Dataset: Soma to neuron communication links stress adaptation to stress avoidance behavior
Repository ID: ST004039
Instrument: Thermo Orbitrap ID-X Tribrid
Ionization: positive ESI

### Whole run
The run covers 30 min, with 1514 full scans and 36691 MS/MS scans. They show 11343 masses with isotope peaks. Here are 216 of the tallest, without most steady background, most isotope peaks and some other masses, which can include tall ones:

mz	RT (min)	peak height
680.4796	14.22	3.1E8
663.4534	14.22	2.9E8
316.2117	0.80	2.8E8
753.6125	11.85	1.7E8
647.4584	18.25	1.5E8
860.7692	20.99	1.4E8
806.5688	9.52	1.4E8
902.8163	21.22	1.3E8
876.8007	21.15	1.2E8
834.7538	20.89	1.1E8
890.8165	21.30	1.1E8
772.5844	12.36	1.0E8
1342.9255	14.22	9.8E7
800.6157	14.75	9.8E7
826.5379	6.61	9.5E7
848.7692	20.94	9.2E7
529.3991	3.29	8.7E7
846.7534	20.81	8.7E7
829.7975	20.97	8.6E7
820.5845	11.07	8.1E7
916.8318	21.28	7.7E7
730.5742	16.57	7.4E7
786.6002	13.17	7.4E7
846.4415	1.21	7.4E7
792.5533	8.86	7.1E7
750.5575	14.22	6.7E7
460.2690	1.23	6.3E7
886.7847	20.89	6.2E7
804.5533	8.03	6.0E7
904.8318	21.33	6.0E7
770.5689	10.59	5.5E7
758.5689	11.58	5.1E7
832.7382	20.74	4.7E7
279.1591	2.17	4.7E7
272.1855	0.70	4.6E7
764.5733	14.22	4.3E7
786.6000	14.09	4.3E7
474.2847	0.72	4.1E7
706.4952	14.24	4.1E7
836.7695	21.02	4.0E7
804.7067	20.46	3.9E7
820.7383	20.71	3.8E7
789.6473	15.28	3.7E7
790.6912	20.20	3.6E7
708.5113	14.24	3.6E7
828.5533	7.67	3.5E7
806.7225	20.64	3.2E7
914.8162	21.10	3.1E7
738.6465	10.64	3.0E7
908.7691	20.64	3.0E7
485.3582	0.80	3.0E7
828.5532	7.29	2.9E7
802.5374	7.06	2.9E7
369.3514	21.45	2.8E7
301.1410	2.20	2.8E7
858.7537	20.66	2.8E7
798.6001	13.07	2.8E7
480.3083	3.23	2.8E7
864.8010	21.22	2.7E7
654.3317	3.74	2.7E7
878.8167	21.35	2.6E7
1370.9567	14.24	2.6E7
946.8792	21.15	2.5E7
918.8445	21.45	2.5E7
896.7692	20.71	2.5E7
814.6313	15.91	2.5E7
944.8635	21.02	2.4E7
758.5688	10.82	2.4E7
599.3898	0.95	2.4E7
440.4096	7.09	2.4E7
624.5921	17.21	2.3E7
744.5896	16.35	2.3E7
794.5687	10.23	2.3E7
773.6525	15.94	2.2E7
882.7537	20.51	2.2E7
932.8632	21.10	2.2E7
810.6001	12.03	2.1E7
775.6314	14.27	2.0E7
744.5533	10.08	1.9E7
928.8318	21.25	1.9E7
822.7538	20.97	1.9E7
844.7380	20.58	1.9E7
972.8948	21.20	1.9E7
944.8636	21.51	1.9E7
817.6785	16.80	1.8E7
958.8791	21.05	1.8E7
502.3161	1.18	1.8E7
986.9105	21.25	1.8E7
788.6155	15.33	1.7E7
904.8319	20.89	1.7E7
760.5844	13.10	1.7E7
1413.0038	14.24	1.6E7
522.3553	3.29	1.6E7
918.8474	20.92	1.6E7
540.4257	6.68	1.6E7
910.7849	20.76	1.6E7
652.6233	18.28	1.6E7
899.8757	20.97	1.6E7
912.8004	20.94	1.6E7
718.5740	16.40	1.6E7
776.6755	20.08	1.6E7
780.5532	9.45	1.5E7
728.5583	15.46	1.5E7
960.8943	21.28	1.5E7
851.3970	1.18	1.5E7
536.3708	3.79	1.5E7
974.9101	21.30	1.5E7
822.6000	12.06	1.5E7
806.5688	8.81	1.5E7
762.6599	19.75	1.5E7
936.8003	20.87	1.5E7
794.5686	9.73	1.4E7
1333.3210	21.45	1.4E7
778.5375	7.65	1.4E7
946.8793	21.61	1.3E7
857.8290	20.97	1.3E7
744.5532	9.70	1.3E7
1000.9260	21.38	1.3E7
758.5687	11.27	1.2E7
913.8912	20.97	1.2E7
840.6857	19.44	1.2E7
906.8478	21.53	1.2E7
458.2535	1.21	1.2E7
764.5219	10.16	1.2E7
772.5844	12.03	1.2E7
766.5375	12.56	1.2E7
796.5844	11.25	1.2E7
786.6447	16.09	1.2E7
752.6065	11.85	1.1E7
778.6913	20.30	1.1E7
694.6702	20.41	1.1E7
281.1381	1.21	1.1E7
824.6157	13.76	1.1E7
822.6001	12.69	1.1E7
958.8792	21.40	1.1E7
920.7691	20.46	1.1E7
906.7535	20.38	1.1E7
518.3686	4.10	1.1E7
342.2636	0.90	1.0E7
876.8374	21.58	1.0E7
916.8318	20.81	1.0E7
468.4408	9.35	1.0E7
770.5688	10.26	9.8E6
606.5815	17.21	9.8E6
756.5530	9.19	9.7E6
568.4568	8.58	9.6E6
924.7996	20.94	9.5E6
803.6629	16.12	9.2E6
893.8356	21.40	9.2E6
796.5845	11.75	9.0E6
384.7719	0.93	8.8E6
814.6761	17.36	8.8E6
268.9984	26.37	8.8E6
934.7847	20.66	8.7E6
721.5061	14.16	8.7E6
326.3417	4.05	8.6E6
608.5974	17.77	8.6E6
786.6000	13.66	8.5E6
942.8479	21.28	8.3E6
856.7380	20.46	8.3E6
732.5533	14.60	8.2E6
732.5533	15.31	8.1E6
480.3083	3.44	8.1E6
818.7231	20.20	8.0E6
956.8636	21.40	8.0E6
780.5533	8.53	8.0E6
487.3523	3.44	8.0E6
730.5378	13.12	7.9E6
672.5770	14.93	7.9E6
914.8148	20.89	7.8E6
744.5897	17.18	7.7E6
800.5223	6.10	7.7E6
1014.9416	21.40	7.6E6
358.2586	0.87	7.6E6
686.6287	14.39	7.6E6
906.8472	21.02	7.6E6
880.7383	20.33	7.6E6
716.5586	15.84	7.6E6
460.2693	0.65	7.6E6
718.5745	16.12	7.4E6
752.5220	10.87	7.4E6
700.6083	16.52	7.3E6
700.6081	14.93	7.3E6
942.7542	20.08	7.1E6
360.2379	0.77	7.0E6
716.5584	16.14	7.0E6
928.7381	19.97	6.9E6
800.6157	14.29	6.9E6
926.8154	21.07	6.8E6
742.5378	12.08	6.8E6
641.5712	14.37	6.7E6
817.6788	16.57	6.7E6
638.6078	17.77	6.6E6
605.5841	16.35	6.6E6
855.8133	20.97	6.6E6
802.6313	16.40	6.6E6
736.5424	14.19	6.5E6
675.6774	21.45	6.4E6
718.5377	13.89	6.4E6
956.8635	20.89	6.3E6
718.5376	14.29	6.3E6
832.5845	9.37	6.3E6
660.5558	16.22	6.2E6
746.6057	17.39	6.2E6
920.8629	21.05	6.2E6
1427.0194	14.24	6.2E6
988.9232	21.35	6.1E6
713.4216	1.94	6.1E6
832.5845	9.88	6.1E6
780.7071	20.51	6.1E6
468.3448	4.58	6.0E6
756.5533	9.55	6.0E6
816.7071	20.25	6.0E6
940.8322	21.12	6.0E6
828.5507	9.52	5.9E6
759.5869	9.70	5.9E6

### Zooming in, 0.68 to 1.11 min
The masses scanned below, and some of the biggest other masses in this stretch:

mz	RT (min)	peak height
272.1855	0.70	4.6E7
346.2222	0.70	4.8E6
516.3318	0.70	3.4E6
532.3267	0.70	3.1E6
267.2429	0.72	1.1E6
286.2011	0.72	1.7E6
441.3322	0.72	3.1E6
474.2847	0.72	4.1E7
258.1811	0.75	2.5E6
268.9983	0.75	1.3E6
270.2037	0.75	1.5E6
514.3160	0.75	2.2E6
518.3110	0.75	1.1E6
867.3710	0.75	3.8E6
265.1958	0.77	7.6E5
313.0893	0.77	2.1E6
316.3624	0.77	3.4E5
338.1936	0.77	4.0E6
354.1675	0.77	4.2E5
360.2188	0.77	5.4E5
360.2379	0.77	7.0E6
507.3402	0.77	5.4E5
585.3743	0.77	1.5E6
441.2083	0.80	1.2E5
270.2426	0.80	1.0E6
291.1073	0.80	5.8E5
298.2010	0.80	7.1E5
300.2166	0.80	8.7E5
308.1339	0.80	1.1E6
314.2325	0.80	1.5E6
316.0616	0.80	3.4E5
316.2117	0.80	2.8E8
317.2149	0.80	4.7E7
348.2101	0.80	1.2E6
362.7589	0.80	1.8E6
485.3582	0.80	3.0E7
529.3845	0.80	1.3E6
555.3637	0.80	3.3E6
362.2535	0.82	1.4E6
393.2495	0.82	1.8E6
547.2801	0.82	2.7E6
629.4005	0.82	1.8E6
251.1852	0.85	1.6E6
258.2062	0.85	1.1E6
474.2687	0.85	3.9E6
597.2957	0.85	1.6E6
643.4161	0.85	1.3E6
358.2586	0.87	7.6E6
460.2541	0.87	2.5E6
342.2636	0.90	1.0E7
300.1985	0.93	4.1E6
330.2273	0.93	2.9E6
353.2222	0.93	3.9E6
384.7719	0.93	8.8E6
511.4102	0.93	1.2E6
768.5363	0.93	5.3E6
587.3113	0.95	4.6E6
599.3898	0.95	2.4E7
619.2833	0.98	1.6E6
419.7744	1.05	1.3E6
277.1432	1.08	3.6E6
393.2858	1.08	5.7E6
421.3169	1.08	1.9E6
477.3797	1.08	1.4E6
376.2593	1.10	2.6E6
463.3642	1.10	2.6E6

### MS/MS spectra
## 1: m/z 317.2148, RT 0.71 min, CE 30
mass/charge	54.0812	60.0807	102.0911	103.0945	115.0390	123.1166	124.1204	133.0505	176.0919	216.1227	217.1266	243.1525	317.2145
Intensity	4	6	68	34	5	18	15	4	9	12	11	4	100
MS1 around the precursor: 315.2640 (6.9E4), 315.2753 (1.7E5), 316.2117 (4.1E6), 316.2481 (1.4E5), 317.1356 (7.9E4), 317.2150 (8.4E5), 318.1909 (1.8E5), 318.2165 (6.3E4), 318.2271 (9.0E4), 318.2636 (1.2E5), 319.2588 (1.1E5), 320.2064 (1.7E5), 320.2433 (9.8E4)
Tentatively COC(=O)CCC(=O)OCCN1C(C)(C)CC(O)CC1(C)C or a related isomer (C16H29NO5, [M+H]+). The selected precursor is its M+1 isotope peak. Estimated probability 0.51.

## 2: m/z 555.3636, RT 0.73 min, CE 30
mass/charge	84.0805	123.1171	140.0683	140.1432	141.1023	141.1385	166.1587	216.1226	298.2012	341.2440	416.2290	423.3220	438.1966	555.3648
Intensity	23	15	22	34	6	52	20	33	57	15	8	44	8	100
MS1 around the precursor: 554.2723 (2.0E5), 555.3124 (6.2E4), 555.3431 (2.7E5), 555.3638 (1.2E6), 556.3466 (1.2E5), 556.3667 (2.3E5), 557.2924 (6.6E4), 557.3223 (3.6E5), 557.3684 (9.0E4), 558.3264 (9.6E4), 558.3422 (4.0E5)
Likely formula C29H50N2O8 ([M+H]+, ion C29H51N2O8+). This scan alone may not settle the call. Estimated probability 0.83.
Peak formulas, by exact mass: m/z 84.0805 C5H10N+; m/z 123.1171 C9H15+; m/z 140.1432 C9H18N+; m/z 141.1023 C7H13N2O+; m/z 141.1385 C8H17N2+; m/z 166.1587 C11H20N+; m/z 216.1226 C10H18NO4+; m/z 298.2012 C16H28NO4+; m/z 423.3220 C24H43N2O4+; m/z 555.3648 C29H51N2O8+ (precursor)

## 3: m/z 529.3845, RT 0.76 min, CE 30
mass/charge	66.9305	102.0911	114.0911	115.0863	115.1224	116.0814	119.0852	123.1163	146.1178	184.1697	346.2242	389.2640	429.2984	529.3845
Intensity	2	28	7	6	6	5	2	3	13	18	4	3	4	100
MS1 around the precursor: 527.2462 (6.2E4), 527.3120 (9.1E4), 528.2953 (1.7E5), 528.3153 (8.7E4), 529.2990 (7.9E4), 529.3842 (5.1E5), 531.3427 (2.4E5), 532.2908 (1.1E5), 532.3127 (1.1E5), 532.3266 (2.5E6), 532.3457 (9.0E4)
Ion formula C28H53N2O7+; adduct and structure open. Estimated probability 0.97.
Peak formulas, by exact mass: m/z 102.0911 C5H12NO+; m/z 114.0911 C6H12NO+; m/z 115.0863 C5H11N2O+; m/z 115.1224 C6H15N2+; m/z 119.0852 C9H11+; m/z 123.1163 C9H15+; m/z 146.1178 C7H16NO2+; m/z 184.1697 C11H22NO+; m/z 389.2640 C19H37N2O6+; m/z 429.2984 C27H41O4+; m/z 529.3845 C28H53N2O7+ (precursor)

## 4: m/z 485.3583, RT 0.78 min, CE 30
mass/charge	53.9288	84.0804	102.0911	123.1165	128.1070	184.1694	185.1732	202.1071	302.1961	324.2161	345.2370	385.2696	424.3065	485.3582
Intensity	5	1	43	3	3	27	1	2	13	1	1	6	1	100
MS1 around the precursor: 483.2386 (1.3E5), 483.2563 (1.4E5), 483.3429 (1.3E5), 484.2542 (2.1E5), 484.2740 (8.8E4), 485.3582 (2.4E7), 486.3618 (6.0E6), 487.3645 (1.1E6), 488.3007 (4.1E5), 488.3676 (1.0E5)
Ion formula C26H49N2O6+; adduct and structure open. Estimated probability 1.00.
Peak formulas, by exact mass: m/z 102.0911 C5H12NO+; m/z 123.1165 C9H15+; m/z 128.1070 C7H14NO+; m/z 184.1694 C11H22NO+; m/z 202.1071 C9H16NO4+; m/z 302.1961 C15H28NO5+; m/z 385.2696 C20H37N2O5+; m/z 485.3582 C26H49N2O6+ (precursor)

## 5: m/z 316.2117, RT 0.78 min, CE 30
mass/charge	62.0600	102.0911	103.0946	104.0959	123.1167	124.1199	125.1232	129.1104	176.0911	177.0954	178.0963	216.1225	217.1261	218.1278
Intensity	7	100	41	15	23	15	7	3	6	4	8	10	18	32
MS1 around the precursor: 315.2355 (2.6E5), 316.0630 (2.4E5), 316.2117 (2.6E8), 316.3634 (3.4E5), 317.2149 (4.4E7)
Best ion formula, uncertain: C16H30NO5+. Estimated probability 0.81.
Chance of each structure for C16H29NO5 [M+H]+: 0.38 COC(=O)CCC(=O)OCCN1C(C)(C)CC(O)CC1(C)C; 0.62 none of these
Peak formulas, by exact mass: m/z 62.0600 C2H8NO+; m/z 102.0911 C5H12NO+; m/z 123.1167 C9H15+; m/z 176.0911 C7H14NO4+; m/z 216.1225 C10H18NO4+

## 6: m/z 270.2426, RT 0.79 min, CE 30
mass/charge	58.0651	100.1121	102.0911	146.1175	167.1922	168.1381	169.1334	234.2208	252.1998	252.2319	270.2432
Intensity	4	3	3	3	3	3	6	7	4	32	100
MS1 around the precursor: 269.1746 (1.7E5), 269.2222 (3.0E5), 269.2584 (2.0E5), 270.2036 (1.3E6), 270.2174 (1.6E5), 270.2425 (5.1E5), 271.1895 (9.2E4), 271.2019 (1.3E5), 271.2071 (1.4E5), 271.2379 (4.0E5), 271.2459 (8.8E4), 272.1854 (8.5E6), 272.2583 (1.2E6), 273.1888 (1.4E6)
Likely formula C16H31NO2 ([M+H]+, ion C16H32NO2+). Estimated probability 0.85. The spectrum may be mixed.
Peak formulas, by exact mass: m/z 58.0651 C3H8N+; m/z 100.1121 C6H14N+; m/z 102.0911 C5H12NO+; m/z 146.1175 C7H16NO2+; m/z 168.1381 C10H18NO+; m/z 234.2208 C16H28N+ loss of 2 H2O; m/z 252.2319 C16H30NO+ loss of H2O; m/z 270.2432 C16H32NO2+ (precursor)

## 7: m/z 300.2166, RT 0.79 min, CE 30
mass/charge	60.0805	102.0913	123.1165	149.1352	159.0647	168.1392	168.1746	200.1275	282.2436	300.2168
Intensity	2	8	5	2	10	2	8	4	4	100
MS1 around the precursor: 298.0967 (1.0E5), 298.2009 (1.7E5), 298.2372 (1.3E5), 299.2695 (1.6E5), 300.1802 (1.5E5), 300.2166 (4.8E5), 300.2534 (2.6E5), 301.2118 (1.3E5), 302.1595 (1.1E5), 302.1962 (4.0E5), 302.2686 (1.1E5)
Best ion formula, uncertain: C16H30NO4+. Estimated probability 0.74.
Peak formulas, by exact mass: m/z 60.0805 C3H10N+; m/z 102.0913 C5H12NO+; m/z 123.1165 C9H15+; m/z 159.0647 C7H11O4+; m/z 168.1746 C11H22N+; m/z 200.1275 C10H18NO3+; m/z 300.2168 C16H30NO4+ (precursor)

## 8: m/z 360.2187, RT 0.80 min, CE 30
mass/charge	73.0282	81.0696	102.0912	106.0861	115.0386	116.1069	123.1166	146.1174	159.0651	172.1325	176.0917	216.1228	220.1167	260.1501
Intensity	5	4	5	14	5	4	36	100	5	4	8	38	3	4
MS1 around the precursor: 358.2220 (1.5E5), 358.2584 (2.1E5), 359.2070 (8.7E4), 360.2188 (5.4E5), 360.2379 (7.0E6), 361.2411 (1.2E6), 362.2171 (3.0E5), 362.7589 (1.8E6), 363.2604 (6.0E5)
Low-mass fragments fit 159.0651 C7H11O4+, 146.1174 C7H16NO2+, 123.1166 C9H15+, 106.0861 C4H12NO2+, 102.0912 C5H12NO+, 73.0282 C3H5O2+. The spectrum may be mixed.

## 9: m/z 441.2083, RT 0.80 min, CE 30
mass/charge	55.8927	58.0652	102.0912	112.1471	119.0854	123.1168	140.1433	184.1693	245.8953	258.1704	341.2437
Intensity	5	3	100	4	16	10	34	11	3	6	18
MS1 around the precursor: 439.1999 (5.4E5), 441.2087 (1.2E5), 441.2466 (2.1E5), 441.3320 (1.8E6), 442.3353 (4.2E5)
Candidate ion formulas, none certain: C17H33N2O11+, score 0.13. Low-mass fragments fit 140.1433 C9H18N+, 123.1168 C9H15+, 119.0854 C9H11+, 102.0912 C5H12NO+. The spectrum may be mixed.

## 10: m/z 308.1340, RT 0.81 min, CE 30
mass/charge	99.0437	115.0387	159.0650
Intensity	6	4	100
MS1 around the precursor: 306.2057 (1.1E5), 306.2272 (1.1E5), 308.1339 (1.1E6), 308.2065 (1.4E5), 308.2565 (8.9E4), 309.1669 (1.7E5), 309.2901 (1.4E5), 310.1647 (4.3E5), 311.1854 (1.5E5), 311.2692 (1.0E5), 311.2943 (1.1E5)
Likely formula C12H18O8 ([M+NH4]+, ion C12H22NO8+). Estimated probability 0.99.
Chance of each structure for C12H18O8 [M+NH4]+: 0.11 2,3-diacetyloxypropyl 2-acetyloxypropanoate, CC(=O)OCC(COC(=O)C(C)OC(C)=O)OC(C)=O; 0.08 2-(3-acetyloxypropanoyloxy)ethyl 3-acetyloxypropanoate, CC(=O)OCCC(=O)OCCOC(=O)CCOC(C)=O; 0.03 CC(=O)OCC(COC(C)=O)OC(=O)C(C)OC(C)=O (in silico); 0.03 5-(1,3-diacetyloxypropan-2-yloxy)-5-oxopentanoic acid, CC(=O)OCC(COC(C)=O)OC(=O)CCCC(=O)O; 0.75 none of these
Peak formulas, by exact mass: m/z 99.0437 C5H7O2+; m/z 159.0650 C7H11O4+

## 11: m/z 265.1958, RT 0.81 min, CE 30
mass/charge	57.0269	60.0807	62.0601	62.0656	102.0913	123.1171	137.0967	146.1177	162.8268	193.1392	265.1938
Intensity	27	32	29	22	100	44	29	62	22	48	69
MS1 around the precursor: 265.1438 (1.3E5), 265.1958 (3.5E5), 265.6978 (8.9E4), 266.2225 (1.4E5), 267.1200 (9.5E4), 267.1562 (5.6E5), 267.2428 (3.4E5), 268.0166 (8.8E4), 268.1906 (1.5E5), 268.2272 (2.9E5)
Low-mass fragments fit 146.1177 C7H16NO2+, 102.0913 C5H12NO+, 62.0601 C2H8NO+, 60.0807 C3H10N+.

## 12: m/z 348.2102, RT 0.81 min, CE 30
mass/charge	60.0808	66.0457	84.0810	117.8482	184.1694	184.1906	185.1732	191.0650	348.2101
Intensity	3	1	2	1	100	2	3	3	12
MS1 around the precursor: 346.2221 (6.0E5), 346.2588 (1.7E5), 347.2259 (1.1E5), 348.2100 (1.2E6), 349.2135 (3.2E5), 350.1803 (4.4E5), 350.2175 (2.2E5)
Candidate ion formulas, none certain: C19H30N3OS+, score 0.59. If right, neutral C19H29N3OS, [M+H]+.

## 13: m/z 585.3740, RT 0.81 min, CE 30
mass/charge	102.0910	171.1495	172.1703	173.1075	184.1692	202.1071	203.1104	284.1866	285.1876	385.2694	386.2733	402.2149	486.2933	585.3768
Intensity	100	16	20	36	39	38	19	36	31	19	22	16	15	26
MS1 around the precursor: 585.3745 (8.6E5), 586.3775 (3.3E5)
Low-mass fragments fit 173.1075 C11H13N2+, 102.0910 C5H12NO+.

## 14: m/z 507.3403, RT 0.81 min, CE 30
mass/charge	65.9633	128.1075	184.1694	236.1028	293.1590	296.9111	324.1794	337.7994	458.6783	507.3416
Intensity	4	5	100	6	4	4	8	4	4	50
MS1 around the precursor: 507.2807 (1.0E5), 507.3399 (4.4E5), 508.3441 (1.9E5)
Likely formula C26H48N2O6 ([M+Na]+, ion C26H48N2NaO6+). This ion alone may not settle the call. Estimated probability 0.92.
Peak formulas, by exact mass: m/z 128.1075 C7H14NO+; m/z 184.1694 C11H22NO+; m/z 324.1794 C17H26NO5+; m/z 507.3416 C26H48N2NaO6+ (precursor)

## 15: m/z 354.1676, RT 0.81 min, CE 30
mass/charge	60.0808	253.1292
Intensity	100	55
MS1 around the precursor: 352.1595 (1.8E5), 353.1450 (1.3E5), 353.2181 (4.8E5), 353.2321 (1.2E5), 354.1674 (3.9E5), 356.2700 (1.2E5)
Elutes with scan 5, and the two masses fit one molecule, C16H29NO5, as [M+H]+ there and [M+K]+ here. The ion is then C16H29KNO5+.
Peak formulas, by exact mass: m/z 60.0808 C3H10N+

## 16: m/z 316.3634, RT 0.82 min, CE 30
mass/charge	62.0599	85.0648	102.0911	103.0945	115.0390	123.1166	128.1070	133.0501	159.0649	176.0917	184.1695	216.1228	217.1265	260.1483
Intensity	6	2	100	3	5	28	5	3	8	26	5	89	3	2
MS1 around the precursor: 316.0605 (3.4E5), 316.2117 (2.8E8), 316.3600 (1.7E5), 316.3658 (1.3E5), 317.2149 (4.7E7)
Low-mass fragments fit 102.0911 C5H12NO+, 62.0599 C2H8NO+. The spectrum may be mixed.

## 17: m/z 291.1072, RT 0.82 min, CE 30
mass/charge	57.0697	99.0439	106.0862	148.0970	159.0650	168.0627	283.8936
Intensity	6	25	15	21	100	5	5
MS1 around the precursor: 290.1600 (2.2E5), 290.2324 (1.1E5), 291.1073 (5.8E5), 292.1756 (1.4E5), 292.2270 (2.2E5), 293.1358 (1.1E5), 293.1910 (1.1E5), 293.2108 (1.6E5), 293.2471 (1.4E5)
Appears at about the same time as scan 10, and together they fit one molecule, C12H18O8, as [M+NH4]+ there and [M+H]+ here. That would make the ion C12H19O8+.
Peak formulas, by exact mass: m/z 57.0697 C4H9+; m/z 99.0439 C5H7O2+; m/z 159.0650 C7H11O4+

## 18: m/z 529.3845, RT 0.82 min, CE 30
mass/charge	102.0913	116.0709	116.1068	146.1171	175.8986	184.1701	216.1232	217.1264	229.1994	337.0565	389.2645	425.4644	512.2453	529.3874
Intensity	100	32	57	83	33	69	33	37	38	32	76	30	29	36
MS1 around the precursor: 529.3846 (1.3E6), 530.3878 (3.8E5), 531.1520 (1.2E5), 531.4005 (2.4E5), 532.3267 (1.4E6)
Ion formula C28H53N2O7+; adduct and structure open. This scan alone may not settle the call. Estimated probability 0.95.
Peak formulas, by exact mass: m/z 102.0913 C5H12NO+; m/z 116.0709 C5H10NO2+; m/z 116.1068 C6H14NO+; m/z 146.1171 C7H16NO2+; m/z 184.1701 C11H22NO+; m/z 216.1232 C10H18NO4+; m/z 389.2645 C19H37N2O6+; m/z 529.3874 C28H53N2O7+ (precursor)

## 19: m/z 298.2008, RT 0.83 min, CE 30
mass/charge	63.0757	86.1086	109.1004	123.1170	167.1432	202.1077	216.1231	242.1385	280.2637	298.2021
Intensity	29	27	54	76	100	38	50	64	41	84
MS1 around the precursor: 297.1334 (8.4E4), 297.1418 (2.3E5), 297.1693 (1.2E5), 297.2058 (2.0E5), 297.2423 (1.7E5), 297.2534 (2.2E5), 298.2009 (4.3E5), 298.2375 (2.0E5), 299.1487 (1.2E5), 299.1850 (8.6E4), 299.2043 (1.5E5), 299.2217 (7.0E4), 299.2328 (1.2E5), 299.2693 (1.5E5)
Elutes with scan 2, which has this ion among its fragments, so it may be a piece broken off in the ion source. Without that clue: Best ion formula, uncertain: C16H28NO4+. This scan alone may not settle the call. Estimated probability 0.87.
Peak formulas, by exact mass: m/z 109.1004 C8H13+; m/z 123.1170 C9H15+; m/z 167.1432 C11H19O+; m/z 202.1077 C9H16NO4+ loss of C7H12; m/z 216.1231 C10H18NO4+ loss of C6H10; m/z 242.1385 C12H20NO4+ loss of C4H8; m/z 298.2021 C16H28NO4+ (precursor)

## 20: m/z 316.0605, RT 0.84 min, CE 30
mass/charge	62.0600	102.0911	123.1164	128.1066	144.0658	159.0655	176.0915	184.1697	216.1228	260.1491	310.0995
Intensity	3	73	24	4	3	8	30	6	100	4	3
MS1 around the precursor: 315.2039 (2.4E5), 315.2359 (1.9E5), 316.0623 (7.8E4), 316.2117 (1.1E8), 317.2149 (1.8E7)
Low-mass fragments fit 102.0911 C5H12NO+. The spectrum may be mixed.

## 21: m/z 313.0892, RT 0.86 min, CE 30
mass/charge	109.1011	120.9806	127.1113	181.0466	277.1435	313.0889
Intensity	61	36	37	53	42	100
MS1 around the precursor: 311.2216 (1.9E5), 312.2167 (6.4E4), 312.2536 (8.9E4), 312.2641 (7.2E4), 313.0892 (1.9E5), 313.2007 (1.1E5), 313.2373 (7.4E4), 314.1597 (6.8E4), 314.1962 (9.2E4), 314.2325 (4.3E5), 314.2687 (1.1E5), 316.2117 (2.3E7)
Elutes with scan 10, and the two masses fit one molecule, C12H18O8, as [M+NH4]+ there and [M+Na]+ here. That would make the ion C12H18NaO8+.
Peak formulas, by exact mass: m/z 109.1011 C8H13+; m/z 127.1113 C8H15O+; m/z 181.0466 C7H10NaO4+; m/z 313.0889 C12H18NaO8+ (precursor)

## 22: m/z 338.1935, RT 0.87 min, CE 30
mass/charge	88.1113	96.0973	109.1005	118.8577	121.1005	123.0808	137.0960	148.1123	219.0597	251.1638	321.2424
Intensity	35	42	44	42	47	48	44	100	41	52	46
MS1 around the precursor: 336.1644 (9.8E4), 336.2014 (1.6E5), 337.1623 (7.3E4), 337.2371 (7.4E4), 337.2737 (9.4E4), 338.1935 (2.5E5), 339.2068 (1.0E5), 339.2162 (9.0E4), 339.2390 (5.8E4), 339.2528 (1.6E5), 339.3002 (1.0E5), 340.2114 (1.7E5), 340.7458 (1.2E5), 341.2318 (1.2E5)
Comes out with scan 5, and the two masses fit one molecule, C16H29NO5, as [M+H]+ there and [M+Na]+ here. So this ion is probably C16H29NNaO5+.
Peak formulas, by exact mass: m/z 88.1113 C5H14N+; m/z 109.1005 C8H13+; m/z 121.1005 C9H13+; m/z 123.0808 C8H11O+; m/z 137.0960 C9H13O+; m/z 148.1123 C10H14N+; m/z 251.1638 C15H23O3+

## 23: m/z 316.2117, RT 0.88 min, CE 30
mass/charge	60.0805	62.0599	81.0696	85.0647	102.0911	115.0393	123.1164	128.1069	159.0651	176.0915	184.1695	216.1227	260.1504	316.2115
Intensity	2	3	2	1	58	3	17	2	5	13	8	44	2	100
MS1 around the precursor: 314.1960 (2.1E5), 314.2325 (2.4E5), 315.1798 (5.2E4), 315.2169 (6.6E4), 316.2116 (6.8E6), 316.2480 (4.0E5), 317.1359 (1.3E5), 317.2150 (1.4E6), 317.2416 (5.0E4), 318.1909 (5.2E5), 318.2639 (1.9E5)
Tentatively COC(=O)CCC(=O)OCCN1C(C)(C)CC(O)CC1(C)C or a related isomer (C16H29NO5, [M+H]+). Estimated probability 0.52.
Chance of each structure for C16H29NO5 [M+H]+: 0.33 COC(=O)CCC(=O)OCCN1C(C)(C)CC(O)CC1(C)C; 0.13 C=C(CC(=O)OC)OOCCN1C(C)(C)CC(O)CC1(C)C; 0.04 CC1(C)CC(O)CC(C)(C)N1CCOC(=O)CCCC(=O)O (in silico); 0.50 none of these
Peak formulas, by exact mass: m/z 62.0599 C2H8NO+; m/z 102.0911 C5H12NO+; m/z 115.0393 C5H7O3+; m/z 123.1164 C9H15+; m/z 159.0651 C7H11O4+; m/z 176.0915 C7H14NO4+; m/z 184.1695 C11H22NO+; m/z 216.1227 C10H18NO4+; m/z 316.2115 C16H30NO5+ (precursor)

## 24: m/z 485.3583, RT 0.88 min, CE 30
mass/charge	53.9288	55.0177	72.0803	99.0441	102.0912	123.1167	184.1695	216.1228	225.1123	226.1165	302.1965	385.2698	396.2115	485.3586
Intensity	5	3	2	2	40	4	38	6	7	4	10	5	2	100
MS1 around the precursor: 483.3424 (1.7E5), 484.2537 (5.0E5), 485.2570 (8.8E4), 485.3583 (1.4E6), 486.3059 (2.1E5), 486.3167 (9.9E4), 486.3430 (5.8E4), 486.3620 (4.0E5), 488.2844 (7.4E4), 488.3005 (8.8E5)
Best ion formula, uncertain: C26H49N2O6+. Estimated probability 0.85.
Peak formulas, by exact mass: m/z 55.0177 C3H3O+; m/z 72.0803 C4H10N+; m/z 99.0441 C5H7O2+; m/z 102.0912 C5H12NO+; m/z 123.1167 C9H15+; m/z 184.1695 C11H22NO+; m/z 216.1228 C10H18NO4+; m/z 225.1123 C12H17O4+; m/z 302.1965 C15H28NO5+; m/z 385.2698 C20H37N2O5+; m/z 485.3586 C26H49N2O6+ (precursor)

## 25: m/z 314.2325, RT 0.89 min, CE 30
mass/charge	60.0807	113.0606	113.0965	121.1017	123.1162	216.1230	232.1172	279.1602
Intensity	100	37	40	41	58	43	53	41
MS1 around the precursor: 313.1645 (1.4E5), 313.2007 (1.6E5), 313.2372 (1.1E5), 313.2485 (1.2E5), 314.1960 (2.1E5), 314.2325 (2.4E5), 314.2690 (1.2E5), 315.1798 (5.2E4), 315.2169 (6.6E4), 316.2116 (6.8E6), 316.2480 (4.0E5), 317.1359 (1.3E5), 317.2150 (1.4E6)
Best ion formula, uncertain: C17H32NO4+. Estimated probability 0.82. The spectrum may be mixed.
Peak formulas, by exact mass: m/z 60.0807 C3H10N+; m/z 113.0965 C7H13O+; m/z 121.1017 C9H13+; m/z 123.1162 C9H15+; m/z 216.1230 C10H18NO4+ loss of C7H14

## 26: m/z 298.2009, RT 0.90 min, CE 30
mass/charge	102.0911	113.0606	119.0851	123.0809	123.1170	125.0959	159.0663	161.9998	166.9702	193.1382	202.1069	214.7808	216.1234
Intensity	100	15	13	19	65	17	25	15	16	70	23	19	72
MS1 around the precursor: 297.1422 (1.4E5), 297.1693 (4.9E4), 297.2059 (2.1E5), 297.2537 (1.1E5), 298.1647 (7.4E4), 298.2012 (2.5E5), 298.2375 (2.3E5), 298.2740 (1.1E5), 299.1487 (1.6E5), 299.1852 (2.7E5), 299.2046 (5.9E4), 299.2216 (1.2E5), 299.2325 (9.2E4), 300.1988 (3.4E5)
Elutes with scan 2, which has this ion among its fragments, so it may be a piece formed before the scan. Going by this scan only: Ion formula C16H28NO4+; adduct and structure open. This ion alone may not settle the call. Estimated probability 0.95.
Peak formulas, by exact mass: m/z 102.0911 C5H12NO+; m/z 119.0851 C9H11+; m/z 123.0809 C8H11O+; m/z 123.1170 C9H15+; m/z 125.0959 C8H13O+; m/z 202.1069 C9H16NO4+ loss of C7H12; m/z 216.1234 C10H18NO4+ loss of C6H10

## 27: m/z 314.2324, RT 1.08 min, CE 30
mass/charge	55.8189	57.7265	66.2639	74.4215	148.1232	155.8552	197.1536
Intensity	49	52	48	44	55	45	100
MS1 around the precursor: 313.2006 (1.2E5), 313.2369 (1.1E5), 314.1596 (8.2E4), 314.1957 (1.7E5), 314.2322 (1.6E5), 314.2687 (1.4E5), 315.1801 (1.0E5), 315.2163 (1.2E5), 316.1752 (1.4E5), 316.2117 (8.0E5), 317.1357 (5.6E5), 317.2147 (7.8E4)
Best ion formula, uncertain: C17H32NO4+. Much of the strong signal is not assigned to this ion. The spectrum may be mixed.

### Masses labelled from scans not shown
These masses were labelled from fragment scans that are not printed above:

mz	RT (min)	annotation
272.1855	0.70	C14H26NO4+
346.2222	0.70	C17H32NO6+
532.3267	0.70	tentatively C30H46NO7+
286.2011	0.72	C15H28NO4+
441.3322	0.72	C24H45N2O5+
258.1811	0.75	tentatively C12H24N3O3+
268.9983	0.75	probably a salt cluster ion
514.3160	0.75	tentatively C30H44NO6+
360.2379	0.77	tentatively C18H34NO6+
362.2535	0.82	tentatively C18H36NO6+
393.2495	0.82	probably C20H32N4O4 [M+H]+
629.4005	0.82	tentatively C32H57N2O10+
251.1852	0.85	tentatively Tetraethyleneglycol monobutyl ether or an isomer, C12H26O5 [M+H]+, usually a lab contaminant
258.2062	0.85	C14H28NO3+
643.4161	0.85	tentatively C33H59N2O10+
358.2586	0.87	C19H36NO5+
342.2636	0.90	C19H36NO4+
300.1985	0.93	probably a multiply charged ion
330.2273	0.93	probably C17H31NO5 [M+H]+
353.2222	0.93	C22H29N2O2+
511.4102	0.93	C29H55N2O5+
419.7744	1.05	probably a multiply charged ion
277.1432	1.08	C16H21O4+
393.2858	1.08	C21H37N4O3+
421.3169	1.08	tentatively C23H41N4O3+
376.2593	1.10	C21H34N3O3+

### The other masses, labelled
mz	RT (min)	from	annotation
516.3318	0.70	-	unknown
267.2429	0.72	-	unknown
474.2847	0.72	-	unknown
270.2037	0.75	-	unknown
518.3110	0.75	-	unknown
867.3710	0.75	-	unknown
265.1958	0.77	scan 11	unknown
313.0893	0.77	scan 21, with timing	probably [M+Na]+ of the molecule that gives 308.1339 (C12H18O8)
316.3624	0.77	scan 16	unknown
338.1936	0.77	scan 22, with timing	probably [M+Na]+ of the molecule that gives 316.2117 (tentatively COC(=O)CCC(=O)OCCN1C(C)(C)CC(O)CC1(C)C or an isomer), usually a lab contaminant
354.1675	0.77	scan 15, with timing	probably [M+K]+ of the molecule that gives 316.2117 (tentatively COC(=O)CCC(=O)OCCN1C(C)(C)CC(O)CC1(C)C or an isomer), usually a lab contaminant
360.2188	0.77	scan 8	unknown
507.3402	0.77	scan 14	probably C26H48N2O6 [M+Na]+
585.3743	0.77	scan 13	unknown
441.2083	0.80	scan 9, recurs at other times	unknown (perhaps background, or a peak's tail)
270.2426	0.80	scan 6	probably C16H31NO2 [M+H]+ (the spectrum may be mixed)
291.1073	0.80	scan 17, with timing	probably [M+H]+ of the molecule that gives 308.1339 (C12H18O8)
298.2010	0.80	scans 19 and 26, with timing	C16H28NO4+, probably an in-source fragment of the molecule that gives 555.3637 (C29H50N2O8)
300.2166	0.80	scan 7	tentatively C16H30NO4+
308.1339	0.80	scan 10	probably C12H18O8 [M+NH4]+
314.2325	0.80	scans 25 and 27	tentatively C17H32NO4+ (the spectrum may be mixed)
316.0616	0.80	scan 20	unknown
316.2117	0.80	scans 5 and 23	tentatively COC(=O)CCC(=O)OCCN1C(C)(C)CC(O)CC1(C)C or an isomer, C16H29NO5 [M+H]+, usually a lab contaminant
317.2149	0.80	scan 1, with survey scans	probably an isotope peak of 316.2117
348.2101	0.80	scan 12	unknown
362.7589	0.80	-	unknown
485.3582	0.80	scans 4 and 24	C26H49N2O6+
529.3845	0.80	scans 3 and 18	C28H53N2O7+
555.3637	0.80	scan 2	probably C29H50N2O8 [M+H]+
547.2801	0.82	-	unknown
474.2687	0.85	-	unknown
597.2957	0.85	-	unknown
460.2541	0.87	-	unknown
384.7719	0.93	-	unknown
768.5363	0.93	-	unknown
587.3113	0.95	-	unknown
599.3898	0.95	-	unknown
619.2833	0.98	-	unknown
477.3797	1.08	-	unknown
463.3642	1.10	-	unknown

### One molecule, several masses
- At 0.80 min, 3 masses probably come from one molecule, tentatively COC(=O)CCC(=O)OCCN1C(C)(C)CC(O)CC1(C)C or an isomer (C16H29NO5), usually a lab contaminant: 316.2117 [M+H]+, 338.1936 [M+Na]+ and 354.1675 [M+K]+.
- At 0.80 min, 2 masses probably come from one molecule, C29H50N2O8: 555.3637 [M+H]+ and 298.2010 fragment.
- At 0.80 min, 3 masses probably come from one molecule, C12H18O8: 308.1339 [M+NH4]+, 291.1073 [M+H]+ and 313.0893 [M+Na]+.